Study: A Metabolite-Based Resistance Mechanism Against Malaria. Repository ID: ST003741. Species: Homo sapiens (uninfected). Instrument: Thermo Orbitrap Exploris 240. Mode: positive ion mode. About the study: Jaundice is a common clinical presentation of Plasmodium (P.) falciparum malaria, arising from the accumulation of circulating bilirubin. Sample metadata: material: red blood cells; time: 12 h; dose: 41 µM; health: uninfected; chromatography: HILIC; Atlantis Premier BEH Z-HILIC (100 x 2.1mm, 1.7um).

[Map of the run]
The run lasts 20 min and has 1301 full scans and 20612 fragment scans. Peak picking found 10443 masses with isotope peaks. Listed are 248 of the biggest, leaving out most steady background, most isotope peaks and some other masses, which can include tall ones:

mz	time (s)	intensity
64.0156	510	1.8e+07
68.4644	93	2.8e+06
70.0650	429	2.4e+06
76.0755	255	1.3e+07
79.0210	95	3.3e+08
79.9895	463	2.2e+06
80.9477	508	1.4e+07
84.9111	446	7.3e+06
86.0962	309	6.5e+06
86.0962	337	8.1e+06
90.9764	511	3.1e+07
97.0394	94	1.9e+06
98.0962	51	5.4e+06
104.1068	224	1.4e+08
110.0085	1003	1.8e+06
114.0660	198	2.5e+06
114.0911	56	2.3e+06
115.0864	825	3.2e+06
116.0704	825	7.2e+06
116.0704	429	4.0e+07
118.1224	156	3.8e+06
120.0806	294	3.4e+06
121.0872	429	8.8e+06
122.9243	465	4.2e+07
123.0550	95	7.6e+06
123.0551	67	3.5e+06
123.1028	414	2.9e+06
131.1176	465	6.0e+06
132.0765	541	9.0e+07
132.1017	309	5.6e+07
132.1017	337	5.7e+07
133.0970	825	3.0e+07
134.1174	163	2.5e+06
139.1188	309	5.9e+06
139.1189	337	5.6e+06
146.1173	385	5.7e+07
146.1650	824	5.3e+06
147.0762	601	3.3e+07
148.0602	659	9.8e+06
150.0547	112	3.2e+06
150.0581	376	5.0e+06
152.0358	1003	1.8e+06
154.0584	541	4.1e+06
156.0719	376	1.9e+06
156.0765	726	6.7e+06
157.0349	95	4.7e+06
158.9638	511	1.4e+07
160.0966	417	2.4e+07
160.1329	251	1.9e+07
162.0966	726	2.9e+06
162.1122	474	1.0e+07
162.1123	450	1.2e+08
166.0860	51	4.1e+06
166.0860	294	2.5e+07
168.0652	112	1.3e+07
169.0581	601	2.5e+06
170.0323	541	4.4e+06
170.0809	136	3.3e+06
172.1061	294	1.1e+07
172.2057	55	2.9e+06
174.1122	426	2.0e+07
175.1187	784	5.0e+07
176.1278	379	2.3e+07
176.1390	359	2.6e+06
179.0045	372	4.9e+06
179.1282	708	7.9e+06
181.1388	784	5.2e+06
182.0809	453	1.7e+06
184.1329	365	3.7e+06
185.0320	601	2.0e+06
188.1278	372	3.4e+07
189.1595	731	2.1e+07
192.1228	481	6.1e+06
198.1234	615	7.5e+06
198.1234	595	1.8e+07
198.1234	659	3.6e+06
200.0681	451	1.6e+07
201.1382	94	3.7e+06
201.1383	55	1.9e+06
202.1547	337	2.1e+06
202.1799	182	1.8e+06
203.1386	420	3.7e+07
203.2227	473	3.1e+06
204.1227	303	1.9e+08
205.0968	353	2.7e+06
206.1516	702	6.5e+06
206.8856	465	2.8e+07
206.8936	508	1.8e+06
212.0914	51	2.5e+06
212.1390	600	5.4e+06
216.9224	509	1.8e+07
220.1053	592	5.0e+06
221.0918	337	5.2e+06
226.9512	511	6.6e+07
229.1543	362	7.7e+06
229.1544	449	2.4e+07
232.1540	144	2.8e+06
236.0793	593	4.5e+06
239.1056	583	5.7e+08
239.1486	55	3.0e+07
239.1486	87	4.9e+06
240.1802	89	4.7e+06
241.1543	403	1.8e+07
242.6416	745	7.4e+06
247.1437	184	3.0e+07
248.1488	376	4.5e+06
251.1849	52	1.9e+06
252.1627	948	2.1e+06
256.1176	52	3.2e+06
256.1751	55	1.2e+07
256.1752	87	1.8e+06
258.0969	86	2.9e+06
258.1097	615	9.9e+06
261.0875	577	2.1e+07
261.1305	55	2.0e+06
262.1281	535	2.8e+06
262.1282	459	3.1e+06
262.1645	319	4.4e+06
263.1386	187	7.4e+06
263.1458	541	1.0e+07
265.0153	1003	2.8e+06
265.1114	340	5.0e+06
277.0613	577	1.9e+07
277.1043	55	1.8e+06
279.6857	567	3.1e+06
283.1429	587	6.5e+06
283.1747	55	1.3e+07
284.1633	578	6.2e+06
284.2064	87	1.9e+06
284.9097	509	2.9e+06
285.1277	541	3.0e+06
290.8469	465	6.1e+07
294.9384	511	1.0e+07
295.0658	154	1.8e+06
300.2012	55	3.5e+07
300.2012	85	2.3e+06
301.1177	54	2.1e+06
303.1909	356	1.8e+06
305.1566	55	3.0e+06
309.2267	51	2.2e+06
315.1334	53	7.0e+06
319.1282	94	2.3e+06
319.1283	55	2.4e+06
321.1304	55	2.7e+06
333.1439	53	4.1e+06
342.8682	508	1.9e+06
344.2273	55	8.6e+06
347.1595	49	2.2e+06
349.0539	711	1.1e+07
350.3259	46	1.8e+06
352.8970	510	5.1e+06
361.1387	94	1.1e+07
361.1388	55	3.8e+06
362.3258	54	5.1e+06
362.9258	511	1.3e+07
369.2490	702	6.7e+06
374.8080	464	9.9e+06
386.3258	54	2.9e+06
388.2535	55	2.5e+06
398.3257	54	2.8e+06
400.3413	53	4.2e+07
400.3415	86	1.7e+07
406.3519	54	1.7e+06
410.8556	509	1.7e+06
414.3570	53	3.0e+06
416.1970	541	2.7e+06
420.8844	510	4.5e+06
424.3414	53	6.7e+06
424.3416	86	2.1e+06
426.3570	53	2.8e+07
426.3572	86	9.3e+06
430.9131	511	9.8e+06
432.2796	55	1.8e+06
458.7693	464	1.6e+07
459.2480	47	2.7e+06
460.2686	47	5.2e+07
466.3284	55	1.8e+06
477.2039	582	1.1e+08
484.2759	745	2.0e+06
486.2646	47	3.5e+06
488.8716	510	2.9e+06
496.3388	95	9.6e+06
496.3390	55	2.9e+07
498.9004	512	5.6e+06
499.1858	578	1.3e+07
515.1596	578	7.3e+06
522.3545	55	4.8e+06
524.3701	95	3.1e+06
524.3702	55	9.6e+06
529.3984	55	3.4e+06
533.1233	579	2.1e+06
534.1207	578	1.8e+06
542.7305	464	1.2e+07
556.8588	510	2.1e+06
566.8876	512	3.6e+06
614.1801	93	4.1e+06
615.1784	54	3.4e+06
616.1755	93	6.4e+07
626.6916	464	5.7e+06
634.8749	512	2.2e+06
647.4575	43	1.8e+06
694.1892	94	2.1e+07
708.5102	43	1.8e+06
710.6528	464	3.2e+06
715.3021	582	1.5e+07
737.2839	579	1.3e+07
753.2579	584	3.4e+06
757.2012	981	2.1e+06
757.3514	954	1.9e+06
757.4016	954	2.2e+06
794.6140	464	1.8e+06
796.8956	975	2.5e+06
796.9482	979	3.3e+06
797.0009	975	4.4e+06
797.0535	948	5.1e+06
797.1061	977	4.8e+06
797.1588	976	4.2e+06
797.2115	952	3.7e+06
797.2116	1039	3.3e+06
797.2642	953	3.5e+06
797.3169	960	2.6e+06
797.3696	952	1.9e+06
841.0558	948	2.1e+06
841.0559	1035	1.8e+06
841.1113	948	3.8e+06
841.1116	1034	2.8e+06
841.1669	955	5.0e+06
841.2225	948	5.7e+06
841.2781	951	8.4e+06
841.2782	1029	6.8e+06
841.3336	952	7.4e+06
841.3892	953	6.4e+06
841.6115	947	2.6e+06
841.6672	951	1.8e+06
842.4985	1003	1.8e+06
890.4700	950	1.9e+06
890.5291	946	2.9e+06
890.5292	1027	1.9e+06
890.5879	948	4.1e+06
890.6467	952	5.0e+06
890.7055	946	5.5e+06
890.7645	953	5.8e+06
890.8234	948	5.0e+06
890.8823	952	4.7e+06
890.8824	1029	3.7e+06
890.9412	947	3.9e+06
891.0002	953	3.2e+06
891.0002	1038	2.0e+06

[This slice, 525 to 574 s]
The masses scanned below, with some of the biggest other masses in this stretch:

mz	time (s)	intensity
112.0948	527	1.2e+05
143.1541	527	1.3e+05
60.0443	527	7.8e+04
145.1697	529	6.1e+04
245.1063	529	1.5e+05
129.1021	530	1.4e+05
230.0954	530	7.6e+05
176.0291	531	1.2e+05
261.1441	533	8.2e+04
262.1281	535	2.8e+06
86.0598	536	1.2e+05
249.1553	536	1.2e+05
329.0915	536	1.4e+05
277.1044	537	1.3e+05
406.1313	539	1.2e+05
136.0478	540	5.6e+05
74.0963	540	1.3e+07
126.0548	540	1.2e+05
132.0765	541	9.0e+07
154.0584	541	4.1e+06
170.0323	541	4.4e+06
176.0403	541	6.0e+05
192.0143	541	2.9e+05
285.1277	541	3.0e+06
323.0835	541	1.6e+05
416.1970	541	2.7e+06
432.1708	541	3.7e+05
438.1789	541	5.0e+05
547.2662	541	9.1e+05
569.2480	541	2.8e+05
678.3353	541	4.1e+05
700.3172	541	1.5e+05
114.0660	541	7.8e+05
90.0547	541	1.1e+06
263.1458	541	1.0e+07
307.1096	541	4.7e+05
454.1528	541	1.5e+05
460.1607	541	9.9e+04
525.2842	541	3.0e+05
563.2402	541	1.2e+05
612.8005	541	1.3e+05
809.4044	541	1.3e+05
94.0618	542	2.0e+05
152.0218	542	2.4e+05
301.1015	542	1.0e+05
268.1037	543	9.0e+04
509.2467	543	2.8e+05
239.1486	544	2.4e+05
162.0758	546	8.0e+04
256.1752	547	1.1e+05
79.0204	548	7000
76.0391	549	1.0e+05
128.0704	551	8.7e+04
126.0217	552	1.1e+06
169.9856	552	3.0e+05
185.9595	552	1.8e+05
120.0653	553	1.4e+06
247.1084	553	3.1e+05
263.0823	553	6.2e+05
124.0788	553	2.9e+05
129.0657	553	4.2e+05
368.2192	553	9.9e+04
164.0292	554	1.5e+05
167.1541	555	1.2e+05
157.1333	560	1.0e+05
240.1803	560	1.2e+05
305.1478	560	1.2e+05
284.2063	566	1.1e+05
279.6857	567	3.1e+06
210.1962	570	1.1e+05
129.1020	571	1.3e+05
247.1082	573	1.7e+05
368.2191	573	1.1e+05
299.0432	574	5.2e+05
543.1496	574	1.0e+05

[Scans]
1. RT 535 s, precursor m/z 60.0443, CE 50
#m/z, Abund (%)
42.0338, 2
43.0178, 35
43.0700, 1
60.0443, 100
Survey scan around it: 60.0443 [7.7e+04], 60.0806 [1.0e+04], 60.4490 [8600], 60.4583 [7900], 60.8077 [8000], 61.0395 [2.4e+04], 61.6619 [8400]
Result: The ion is C2H6NO+.
Annotated peaks: 42.0338 = C2H4N+; 43.0178 = C2H3O+; 60.0443 = precursor

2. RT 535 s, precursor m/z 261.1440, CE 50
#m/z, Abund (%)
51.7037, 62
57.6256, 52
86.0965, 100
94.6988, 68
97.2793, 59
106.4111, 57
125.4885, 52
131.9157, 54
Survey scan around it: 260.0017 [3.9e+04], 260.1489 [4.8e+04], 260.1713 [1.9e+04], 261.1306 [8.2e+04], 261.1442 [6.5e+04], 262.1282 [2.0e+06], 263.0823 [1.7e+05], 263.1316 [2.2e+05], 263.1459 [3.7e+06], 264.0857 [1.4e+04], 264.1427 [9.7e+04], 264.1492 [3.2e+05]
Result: The ion is C11H21N2O5+. A better scan would help confirm this. Much of the strong signal is not assigned to this ion. The spectrum may be mixed.

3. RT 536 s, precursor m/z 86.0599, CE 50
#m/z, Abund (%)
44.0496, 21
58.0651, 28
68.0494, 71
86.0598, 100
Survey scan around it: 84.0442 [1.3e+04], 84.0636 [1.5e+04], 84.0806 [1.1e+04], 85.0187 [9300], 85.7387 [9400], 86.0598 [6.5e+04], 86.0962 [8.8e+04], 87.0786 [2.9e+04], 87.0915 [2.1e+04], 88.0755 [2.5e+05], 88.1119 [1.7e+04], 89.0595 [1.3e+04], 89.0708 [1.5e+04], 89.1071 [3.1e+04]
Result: Ion C4H8NO+, likely [M+H]+ of C4H7NO; structure open. The spectrum may be mixed.
Annotated peaks: 44.0496 = C2H6N+; 58.0651 = C3H8N+; 68.0494 = C4H6N+; 86.0598 = precursor

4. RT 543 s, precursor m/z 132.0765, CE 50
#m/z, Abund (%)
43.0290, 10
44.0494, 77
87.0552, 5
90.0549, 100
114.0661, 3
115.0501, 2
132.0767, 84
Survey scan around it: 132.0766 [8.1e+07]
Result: [M+H]+ of Creatine (C4H9N3O2); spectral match. CN(CC(=O)O)C(=N)N. (Carboxylic acids and derivatives).
Annotated peaks: 44.0494 = C2H6N+; 87.0552 = C3H7N2O+; 90.0549 = C3H8NO2+; 114.0661 = C4H8N3O+; 115.0501 = C4H7N2O2+; 132.0767 = precursor

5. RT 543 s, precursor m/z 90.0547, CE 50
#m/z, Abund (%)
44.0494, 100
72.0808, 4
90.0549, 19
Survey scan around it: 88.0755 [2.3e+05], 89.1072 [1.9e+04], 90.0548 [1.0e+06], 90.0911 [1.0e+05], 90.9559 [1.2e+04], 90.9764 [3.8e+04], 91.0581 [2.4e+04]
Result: Elutes with scan 4, whose fragments include this mass, so it may be a piece formed before the scan. From this scan alone: The ion is C3H8NO2+. Likely class: Carboxylic acids and derivatives. May be an in-source fragment.
Annotated peaks: 44.0494 = C2H6N+; 90.0549 = precursor

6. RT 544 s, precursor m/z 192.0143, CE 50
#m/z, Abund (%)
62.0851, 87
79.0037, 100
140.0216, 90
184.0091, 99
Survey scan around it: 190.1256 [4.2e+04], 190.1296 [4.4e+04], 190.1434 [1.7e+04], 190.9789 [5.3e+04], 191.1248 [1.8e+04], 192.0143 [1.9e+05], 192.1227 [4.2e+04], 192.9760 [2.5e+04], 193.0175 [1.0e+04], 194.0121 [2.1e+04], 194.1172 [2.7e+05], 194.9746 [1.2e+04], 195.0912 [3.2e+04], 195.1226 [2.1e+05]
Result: The ion is C4H8KN3NaO2+. Another ion of the same compound would help confirm this.
Annotated peaks: 140.0216 = C3H7KN3O+

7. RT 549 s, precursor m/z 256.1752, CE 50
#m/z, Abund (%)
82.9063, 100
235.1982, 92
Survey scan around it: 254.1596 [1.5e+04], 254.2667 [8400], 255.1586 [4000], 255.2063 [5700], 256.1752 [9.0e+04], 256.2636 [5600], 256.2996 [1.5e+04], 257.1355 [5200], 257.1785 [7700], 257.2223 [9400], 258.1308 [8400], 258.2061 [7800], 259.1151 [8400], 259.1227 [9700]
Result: Ion formula probably C10H26NO6+. Another ion of the same compound would help confirm this. Much of the strong signal is not assigned to this ion.

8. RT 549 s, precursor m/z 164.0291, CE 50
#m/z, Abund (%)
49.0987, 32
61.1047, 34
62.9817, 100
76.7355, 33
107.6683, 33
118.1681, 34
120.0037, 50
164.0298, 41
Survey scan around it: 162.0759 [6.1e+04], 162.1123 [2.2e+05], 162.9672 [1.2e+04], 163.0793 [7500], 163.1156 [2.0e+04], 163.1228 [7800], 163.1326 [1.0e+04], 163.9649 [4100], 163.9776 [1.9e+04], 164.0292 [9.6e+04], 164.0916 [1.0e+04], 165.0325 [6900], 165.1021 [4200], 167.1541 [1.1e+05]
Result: Likely inorganic or metal-containing ion. A better scan would help confirm this.

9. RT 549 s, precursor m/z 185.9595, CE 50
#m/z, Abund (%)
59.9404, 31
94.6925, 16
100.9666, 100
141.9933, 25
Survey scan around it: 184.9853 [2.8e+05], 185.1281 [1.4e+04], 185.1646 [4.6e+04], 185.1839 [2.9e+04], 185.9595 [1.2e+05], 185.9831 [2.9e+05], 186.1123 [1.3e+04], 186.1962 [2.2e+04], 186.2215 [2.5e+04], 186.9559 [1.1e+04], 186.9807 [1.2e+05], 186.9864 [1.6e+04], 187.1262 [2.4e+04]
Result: Likely inorganic or metal-containing ion. The spectrum may be mixed.

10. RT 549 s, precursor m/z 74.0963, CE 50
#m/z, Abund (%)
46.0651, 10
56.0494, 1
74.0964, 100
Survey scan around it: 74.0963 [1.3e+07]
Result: The ion is C4H12N+. Likely class: Organonitrogen compounds.
Annotated peaks: 46.0651 = C2H8N+; 74.0964 = precursor

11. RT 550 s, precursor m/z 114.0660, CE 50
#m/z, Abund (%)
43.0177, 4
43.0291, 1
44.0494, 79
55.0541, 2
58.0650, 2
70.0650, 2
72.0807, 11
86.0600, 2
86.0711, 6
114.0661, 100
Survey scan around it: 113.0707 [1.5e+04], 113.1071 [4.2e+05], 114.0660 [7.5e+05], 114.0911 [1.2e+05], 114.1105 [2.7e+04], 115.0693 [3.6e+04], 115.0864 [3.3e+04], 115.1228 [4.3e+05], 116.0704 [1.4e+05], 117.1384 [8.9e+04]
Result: Likely Creatinine, CN1CC(=O)NC1=N (C4H7N3O, [M+H]+). Likely class: Carboxylic acids and derivatives.
Annotated peaks: 43.0177 = C2H3O+; 44.0494 = C2H6N+; 86.0711 = C3H8N3+; 114.0661 = precursor
Structure candidates for C4H7N3O [M+H]+, most likely first: 0.87 Creatinine, CN1CC(=O)NC1=N; 0.13 none of these

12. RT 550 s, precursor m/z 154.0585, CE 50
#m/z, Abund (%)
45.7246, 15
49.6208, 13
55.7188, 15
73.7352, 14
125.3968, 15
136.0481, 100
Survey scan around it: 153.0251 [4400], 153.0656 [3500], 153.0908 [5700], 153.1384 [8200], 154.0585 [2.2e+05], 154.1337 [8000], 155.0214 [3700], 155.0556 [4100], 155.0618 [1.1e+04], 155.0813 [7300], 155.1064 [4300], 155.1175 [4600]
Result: Appears at about the same time as scan 4, and together they fit one molecule, C4H9N3O2, as [M+H]+ there and [M+Na]+ here. That would make the ion C4H9N3NaO2+.
Annotated peaks: 136.0481 = C4H7N3NaO+
Structure candidates for C4H9N3O2 [M+Na]+, most likely first: 0.34 Creatine, CN(CC(=O)O)C(=N)N; 0.66 none of these

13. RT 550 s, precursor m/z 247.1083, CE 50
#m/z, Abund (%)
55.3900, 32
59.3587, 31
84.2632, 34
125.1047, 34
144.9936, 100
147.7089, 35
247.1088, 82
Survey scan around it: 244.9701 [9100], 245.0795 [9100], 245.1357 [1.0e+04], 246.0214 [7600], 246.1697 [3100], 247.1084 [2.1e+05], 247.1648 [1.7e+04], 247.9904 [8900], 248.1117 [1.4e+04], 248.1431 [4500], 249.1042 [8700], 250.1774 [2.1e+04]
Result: Ion formula probably C8H20N2NaO3S+.
Annotated peaks: 125.1047 = C5H14N2Na+; 144.9936 = C3H6NaO3S+; 247.1088 = precursor

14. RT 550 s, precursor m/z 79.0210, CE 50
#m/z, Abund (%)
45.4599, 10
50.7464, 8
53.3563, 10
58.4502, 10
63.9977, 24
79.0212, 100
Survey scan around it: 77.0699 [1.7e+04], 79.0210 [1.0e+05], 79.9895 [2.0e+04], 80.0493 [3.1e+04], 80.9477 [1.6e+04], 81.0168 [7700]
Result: The ion is C2H7OS+. A better scan would help confirm this.

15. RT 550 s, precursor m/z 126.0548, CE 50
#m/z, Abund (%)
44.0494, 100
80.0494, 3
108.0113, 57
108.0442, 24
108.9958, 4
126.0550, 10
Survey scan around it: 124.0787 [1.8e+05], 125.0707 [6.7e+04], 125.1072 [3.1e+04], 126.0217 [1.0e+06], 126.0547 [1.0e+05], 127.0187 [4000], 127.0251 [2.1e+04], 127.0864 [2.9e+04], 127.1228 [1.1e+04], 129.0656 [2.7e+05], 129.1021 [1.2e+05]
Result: The ion is C6H8NO2+.
Annotated peaks: 44.0494 = C2H6N+; 108.0442 = C6H6NO+; 126.0550 = precursor
Structure candidates for C6H7NO2 [M+H]+, most likely first: 0.08 4-Aminocatechol, Nc1ccc(O)c(O)c1; 0.04 3-Hydroxypyridine-2-methanol, OCc1ncccc1O; 0.88 none of these

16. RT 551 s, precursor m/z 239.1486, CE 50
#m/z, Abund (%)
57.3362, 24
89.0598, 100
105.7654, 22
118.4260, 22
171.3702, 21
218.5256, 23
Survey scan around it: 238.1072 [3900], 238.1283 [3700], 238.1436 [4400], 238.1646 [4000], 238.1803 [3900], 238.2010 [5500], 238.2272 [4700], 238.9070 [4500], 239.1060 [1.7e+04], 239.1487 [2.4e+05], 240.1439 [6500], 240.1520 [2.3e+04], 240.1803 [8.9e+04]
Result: The ion is C10H23O6+. A better scan would help confirm this. Much of the strong signal is not assigned to this ion.

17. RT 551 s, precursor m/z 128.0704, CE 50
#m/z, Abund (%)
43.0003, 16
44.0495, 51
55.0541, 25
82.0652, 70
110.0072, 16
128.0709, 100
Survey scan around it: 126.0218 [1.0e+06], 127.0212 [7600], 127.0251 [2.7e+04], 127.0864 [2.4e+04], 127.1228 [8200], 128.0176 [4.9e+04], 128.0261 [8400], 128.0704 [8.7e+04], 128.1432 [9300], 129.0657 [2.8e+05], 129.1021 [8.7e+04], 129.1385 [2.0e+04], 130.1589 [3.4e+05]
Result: Ion C6H10NO2+, likely [M+H]+ of C6H9NO2; structure open.
Annotated peaks: 44.0495 = C2H6N+; 55.0541 = C4H7+; 82.0652 = C5H8N+; 128.0709 = precursor
Structure candidates for C6H9NO2 [M+H]+, most likely first: 0.15 2,3,4,5-tetrahydropyridine-2-carboxylic acid, O=C(O)C1CCCC=N1; 0.10 4-Methylene-proline, C=C1CNC(C(=O)O)C1; 0.10 [(2R)-4-methylidenepyrrolidin-2-yl] formate, C=C1CNC(OC=O)C1; 0.03 Baikiain, O=C(O)C1CC=CCN1; 0.62 none of these

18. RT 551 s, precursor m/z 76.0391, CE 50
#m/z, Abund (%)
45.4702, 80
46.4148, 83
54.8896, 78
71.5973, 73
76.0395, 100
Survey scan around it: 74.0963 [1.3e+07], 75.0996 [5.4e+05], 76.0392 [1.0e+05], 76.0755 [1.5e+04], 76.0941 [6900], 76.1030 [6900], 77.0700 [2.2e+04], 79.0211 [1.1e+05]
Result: Ion formula probably C2H6NO2+. A better scan would help confirm this. Much of the strong signal is not assigned to this ion.

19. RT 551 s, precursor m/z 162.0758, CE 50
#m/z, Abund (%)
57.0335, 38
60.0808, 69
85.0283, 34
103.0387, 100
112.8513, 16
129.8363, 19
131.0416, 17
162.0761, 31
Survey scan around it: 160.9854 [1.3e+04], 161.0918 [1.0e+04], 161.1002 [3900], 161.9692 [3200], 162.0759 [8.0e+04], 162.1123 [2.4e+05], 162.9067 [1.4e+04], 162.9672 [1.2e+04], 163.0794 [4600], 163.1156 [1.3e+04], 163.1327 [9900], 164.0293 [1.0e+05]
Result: The ion is C6H12NO4+.
Annotated peaks: 57.0335 = C3H5O+; 60.0808 = C3H10N+; 85.0283 = C4H5O2+; 103.0387 = C4H7O3+; 162.0761 = precursor
Structure candidates for C6H11NO4 [M+H]+, most likely first: 0.05 3-aminoadipic acid, NC(CCC(=O)O)CC(=O)O; 0.04 Aminoadipate, NC(CCCC(=O)O)C(=O)O; 0.04 6-amino-4-hydroxy-6-oxohexanoic acid, NC(=O)CC(O)CCC(=O)O; 0.87 none of these

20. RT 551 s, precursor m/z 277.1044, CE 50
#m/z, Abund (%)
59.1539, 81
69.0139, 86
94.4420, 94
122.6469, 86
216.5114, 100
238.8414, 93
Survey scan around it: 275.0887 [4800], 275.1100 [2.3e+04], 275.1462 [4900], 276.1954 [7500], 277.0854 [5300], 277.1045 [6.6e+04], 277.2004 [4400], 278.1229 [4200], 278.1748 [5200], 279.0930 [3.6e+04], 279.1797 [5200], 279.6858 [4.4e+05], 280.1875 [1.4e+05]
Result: Ion formula probably C10H22KO6+. Another ion of the same compound would help confirm this. Much of the strong signal is not assigned to this ion.

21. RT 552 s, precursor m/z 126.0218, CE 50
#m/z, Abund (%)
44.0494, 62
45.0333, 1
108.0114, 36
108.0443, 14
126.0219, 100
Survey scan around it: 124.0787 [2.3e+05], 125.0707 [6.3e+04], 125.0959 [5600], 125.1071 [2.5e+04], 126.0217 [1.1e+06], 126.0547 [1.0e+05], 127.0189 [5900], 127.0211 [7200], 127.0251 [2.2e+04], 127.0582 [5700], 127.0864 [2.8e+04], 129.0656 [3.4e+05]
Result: C2H7NO3S, seen as [M+H]+; assigned to Taurine, NCCS(=O)(=O)O. Likely class: Organic sulfonic acids and derivatives.
Annotated peaks: 44.0494 = C2H6N+; 108.0114 = C2H6NO2S+; 126.0219 = precursor
Structure candidates for C2H7NO3S [M+H]+, most likely first: 0.96 Taurine, NCCS(=O)(=O)O; 0.04 none of these

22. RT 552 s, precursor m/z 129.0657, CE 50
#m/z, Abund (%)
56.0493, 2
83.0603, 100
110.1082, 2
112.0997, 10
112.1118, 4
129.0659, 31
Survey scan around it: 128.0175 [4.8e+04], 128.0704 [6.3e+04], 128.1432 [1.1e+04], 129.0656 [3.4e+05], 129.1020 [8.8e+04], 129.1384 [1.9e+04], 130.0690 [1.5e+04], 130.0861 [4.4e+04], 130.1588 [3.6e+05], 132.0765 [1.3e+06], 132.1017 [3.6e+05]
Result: Ion C5H9N2O2+, likely [M+H]+ of C5H8N2O2; structure open. Likely class: Carboxylic acids and derivatives.
Annotated peaks: 83.0603 = C4H7N2+; 129.0659 = precursor
Structure candidates for C5H8N2O2 [M+H]+, most likely first: 0.10 3-methyl-4,5-dihydro-1H-pyrazole-5-carboxylic acid, CC1=NNC(C(=O)O)C1; 0.06 2-Amino-4-cyanobutanoic acid, N#CCCC(N)C(=O)O; 0.05 2-methyl-4,5-dihydro-1H-imidazole-5-carboxylic acid, CC1=NCC(C(=O)O)N1; 0.04 1,4,5,6-tetrahydropyridazine-6-carboxylic acid, O=C(O)C1CCC=NN1; 0.75 none of these

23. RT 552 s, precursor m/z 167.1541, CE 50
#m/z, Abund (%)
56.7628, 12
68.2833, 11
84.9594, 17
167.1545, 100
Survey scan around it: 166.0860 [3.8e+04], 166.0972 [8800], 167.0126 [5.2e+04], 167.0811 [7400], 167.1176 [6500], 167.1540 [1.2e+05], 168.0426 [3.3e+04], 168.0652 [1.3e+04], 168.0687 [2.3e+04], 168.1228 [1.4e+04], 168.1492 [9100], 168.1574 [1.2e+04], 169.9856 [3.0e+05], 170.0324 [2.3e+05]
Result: Ion formula probably C10H19N2+. A better scan would help confirm this.

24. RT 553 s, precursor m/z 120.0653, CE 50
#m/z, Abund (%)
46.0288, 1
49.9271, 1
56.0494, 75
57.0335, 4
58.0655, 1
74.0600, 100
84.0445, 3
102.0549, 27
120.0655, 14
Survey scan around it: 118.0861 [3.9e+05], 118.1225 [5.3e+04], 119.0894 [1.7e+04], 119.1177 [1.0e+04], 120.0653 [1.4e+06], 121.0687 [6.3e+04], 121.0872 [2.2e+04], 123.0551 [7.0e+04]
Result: Ion C4H10NO3+, likely [M+H]+ of C4H9NO3; structure open. Likely class: Carboxylic acids and derivatives.
Annotated peaks: 56.0494 = C3H6N+; 74.0600 = C3H8NO+; 102.0549 = C4H8NO2+; 120.0655 = precursor
Structure candidates for C4H9NO3 [M+H]+, most likely first: 0.16 threonine, CC(O)C(N)C(=O)O; 0.84 none of these

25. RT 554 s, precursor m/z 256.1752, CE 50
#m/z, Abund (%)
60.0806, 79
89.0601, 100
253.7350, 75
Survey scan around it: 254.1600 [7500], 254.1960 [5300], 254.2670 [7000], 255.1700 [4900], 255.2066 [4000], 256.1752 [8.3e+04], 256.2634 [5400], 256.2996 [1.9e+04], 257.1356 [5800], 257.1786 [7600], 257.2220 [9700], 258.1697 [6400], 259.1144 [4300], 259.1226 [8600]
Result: The ion is C10H26NO6+. Another ion of the same compound would help confirm this.
Annotated peaks: 89.0601 = C4H9O2+

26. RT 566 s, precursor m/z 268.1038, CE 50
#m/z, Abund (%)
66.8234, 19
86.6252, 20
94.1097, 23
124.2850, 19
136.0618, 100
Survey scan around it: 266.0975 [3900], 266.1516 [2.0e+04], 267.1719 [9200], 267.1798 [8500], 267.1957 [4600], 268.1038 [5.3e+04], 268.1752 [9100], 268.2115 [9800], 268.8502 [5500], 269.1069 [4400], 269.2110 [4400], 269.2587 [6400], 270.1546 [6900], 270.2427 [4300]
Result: The ion is C10H14N5O4+. A better scan would help confirm this.
Annotated peaks: 136.0618 = C5H6N5+
Structure candidates for C10H13N5O4 [M+H]+, most likely first: 0.12 2-(hydroxymethyl)-5-(2-imino-1H-purin-9-yl)oxolane-3,4-diol, N=c1nc2c(c[nH]1)ncn2C1OC(CO)C(O)C1O; 0.04 Adenosine, Nc1ncnc2c1ncn2C1OC(CO)C(O)C1O; 0.03 2-(6-aminopurin-9-yl)oxane-3,4,5-triol, Nc1ncnc2c1ncn2C1OCC(O)C(O)C1O; 0.03 Nc1nncc2c1ncn2C1OC(CO)C(O)C1O; 0.78 none of these

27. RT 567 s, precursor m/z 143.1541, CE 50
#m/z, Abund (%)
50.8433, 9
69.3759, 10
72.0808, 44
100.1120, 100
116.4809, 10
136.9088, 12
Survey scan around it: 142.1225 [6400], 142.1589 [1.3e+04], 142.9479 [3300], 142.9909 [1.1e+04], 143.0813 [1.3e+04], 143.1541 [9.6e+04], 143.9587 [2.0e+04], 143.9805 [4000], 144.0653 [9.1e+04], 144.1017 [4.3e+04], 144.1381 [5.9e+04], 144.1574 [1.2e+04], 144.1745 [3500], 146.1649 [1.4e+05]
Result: Ion C8H19N2+, likely [M+H]+ of C8H18N2; structure open.
Annotated peaks: 72.0808 = C4H10N+; 100.1120 = C6H14N+

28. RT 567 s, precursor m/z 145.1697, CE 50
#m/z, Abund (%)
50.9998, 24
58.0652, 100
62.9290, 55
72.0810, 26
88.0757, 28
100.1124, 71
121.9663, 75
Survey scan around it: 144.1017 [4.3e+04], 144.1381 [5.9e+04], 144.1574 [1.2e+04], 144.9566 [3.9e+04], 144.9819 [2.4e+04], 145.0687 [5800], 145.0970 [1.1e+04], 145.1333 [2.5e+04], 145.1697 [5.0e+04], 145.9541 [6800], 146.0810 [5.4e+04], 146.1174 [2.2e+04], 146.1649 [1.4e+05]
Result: Ion C8H21N2+, likely [M+H]+ of C8H20N2; structure open. Likely class: Organonitrogen compounds.
Annotated peaks: 58.0652 = C3H8N+; 72.0810 = C4H10N+; 100.1124 = C6H14N+
Structure candidates for C8H20N2 [M+H]+, most likely first: 0.12 1-N,1-N,3-N,3-N-tetramethylbutane-1,3-diamine, CC(CCN(C)C)N(C)C; 0.03 1-N,3-N-diethylbutane-1,3-diamine, CCNCCC(C)NCC; 0.85 none of these

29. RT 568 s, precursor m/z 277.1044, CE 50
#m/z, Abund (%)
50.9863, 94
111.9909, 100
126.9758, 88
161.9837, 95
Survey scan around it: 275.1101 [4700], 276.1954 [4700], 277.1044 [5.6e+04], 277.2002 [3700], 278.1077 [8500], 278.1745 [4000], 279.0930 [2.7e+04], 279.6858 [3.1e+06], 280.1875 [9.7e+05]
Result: Ion formula probably C10H22KO6+. Another ion of the same compound would help confirm this. Much of the strong signal is not assigned to this ion.

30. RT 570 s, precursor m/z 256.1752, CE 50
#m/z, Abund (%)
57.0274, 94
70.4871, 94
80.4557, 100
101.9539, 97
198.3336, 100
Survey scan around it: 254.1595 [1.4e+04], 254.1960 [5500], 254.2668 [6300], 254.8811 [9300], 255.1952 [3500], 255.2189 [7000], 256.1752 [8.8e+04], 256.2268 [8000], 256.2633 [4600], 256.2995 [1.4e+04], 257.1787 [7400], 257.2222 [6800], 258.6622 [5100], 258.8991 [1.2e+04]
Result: Ion formula probably C10H26NO6+. Another ion of the same compound would help confirm this. Much of the strong signal is not assigned to this ion.

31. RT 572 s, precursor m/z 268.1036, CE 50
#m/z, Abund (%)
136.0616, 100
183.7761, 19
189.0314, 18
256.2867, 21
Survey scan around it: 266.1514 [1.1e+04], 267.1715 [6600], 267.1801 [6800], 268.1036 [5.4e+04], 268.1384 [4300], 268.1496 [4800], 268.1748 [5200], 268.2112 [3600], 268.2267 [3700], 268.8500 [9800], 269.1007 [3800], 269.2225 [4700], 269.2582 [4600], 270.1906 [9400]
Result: The ion is C10H14N5O4+.
Annotated peaks: 136.0616 = C5H6N5+
Structure candidates for C10H13N5O4 [M+H]+, most likely first: 0.15 2-(hydroxymethyl)-5-(2-imino-1H-purin-9-yl)oxolane-3,4-diol, N=c1nc2c(c[nH]1)ncn2C1OC(CO)C(O)C1O; 0.06 Adenosine, Nc1ncnc2c1ncn2C1OC(CO)C(O)C1O; 0.04 2-(6-aminopurin-9-yl)oxane-3,4,5-triol, Nc1ncnc2c1ncn2C1OCC(O)C(O)C1O; 0.75 none of these

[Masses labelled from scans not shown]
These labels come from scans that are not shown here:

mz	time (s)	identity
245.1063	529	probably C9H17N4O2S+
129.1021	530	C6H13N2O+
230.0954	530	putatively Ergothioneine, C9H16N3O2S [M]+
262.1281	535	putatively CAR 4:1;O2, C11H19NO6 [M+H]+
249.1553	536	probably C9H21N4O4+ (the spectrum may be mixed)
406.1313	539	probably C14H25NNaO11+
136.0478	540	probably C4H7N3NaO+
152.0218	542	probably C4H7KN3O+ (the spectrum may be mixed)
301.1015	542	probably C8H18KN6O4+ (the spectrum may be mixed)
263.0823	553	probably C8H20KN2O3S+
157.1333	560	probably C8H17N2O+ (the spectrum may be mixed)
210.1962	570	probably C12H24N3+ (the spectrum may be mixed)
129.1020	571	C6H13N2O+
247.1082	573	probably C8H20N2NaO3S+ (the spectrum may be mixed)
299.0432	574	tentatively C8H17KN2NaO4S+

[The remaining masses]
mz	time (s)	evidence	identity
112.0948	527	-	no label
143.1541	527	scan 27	probably C8H18N2 [M+H]+
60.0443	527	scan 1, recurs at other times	C2H6NO+ (perhaps background, or a peak's tail)
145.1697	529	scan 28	probably C8H20N2 [M+H]+
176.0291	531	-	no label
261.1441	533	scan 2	probably C11H21N2O5+ (the spectrum may be mixed)
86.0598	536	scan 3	probably C4H7NO [M+H]+ (the spectrum may be mixed)
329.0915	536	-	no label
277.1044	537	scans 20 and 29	tentatively C10H22KO6+ (the spectrum may be mixed)
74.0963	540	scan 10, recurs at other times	C4H12N+ (perhaps background, or a peak's tail)
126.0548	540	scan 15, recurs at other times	C6H8NO2+ (perhaps background, or a peak's tail)
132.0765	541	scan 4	putatively Creatine, C4H9N3O2 [M+H]+
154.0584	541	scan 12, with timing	probably [M+Na]+ of the molecule that gives 132.0765 (putatively Creatine)
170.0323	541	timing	probably [M+K]+ of the molecule that gives 132.0765 (putatively Creatine)
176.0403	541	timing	probably [M+2Na-H]+ of the molecule that gives 132.0765 (putatively Creatine)
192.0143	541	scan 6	probably C4H8KN3NaO2+
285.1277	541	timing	probably [2M+Na]+ of the molecule that gives 132.0765 (putatively Creatine)
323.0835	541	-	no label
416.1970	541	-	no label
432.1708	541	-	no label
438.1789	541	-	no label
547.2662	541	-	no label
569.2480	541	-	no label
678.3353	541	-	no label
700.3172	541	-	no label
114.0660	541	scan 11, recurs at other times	likely Creatinine, C4H7N3O [M+H]+ (perhaps background, or a peak's tail)
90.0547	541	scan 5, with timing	C3H8NO2+, probably an in-source fragment of the molecule that gives 132.0765 (putatively Creatine)
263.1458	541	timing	probably [2M+H]+ of the molecule that gives 132.0765 (putatively Creatine)
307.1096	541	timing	probably [M+2Na-H]+ of the molecule that gives 301.1015 (C8H18N6O4)
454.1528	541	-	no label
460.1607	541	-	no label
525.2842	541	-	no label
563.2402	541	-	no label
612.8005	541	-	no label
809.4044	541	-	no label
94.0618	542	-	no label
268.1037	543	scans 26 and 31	probably C10H14N5O4+
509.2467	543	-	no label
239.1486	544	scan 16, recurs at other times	probably C10H23O6+ (the spectrum may be mixed) (perhaps background, or a peak's tail)
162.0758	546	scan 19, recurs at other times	C6H12NO4+ (perhaps background, or a peak's tail)
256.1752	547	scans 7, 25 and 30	tentatively C10H26NO6+ (the spectrum may be mixed)
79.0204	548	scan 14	probably C2H7OS+
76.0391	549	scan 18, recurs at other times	tentatively C2H6NO2+ (the spectrum may be mixed) (perhaps background, or a peak's tail)
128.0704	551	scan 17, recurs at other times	probably C6H9NO2 [M+H]+ (perhaps background, or a peak's tail)
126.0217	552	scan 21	Taurine, C2H7NO3S [M+H]+
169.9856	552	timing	probably [M+2Na-H]+ of the molecule that gives 126.0217 (Taurine)
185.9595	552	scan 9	probably an inorganic or metal-containing ion
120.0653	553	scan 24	probably C4H9NO3 [M+H]+
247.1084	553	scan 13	tentatively C8H20N2NaO3S+
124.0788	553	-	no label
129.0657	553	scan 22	probably C5H8N2O2 [M+H]+
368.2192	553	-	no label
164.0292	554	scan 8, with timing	probably [M+2Na-H]+ of the molecule that gives 120.0653 (C4H9NO3)
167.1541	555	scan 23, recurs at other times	tentatively C10H19N2+ (perhaps background, or a peak's tail)
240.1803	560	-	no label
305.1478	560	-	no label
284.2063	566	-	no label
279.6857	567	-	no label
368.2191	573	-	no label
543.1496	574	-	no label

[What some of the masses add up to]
- At 541 s, 7 masses probably come from one molecule, putatively Creatine (C4H9N3O2): 132.0765 [M+H]+, 154.0584 [M+Na]+, 170.0323 [M+K]+, 176.0403 [M+2Na-H]+, 263.1458 [2M+H]+, 285.1277 [2M+Na]+ and 90.0547 fragment.
- At 542 s, 2 masses probably come from one molecule, C8H18N6O4: 301.1015 [M+K]+ and 307.1096 [M+2Na-H]+.
- At 552 s, 2 masses probably come from one molecule, Taurine (C2H7NO3S): 126.0217 [M+H]+ and 169.9856 [M+2Na-H]+.
- At 553 s, 2 masses probably come from one molecule, C4H9NO3: 120.0653 [M+H]+ and 164.0292 [M+2Na-H]+.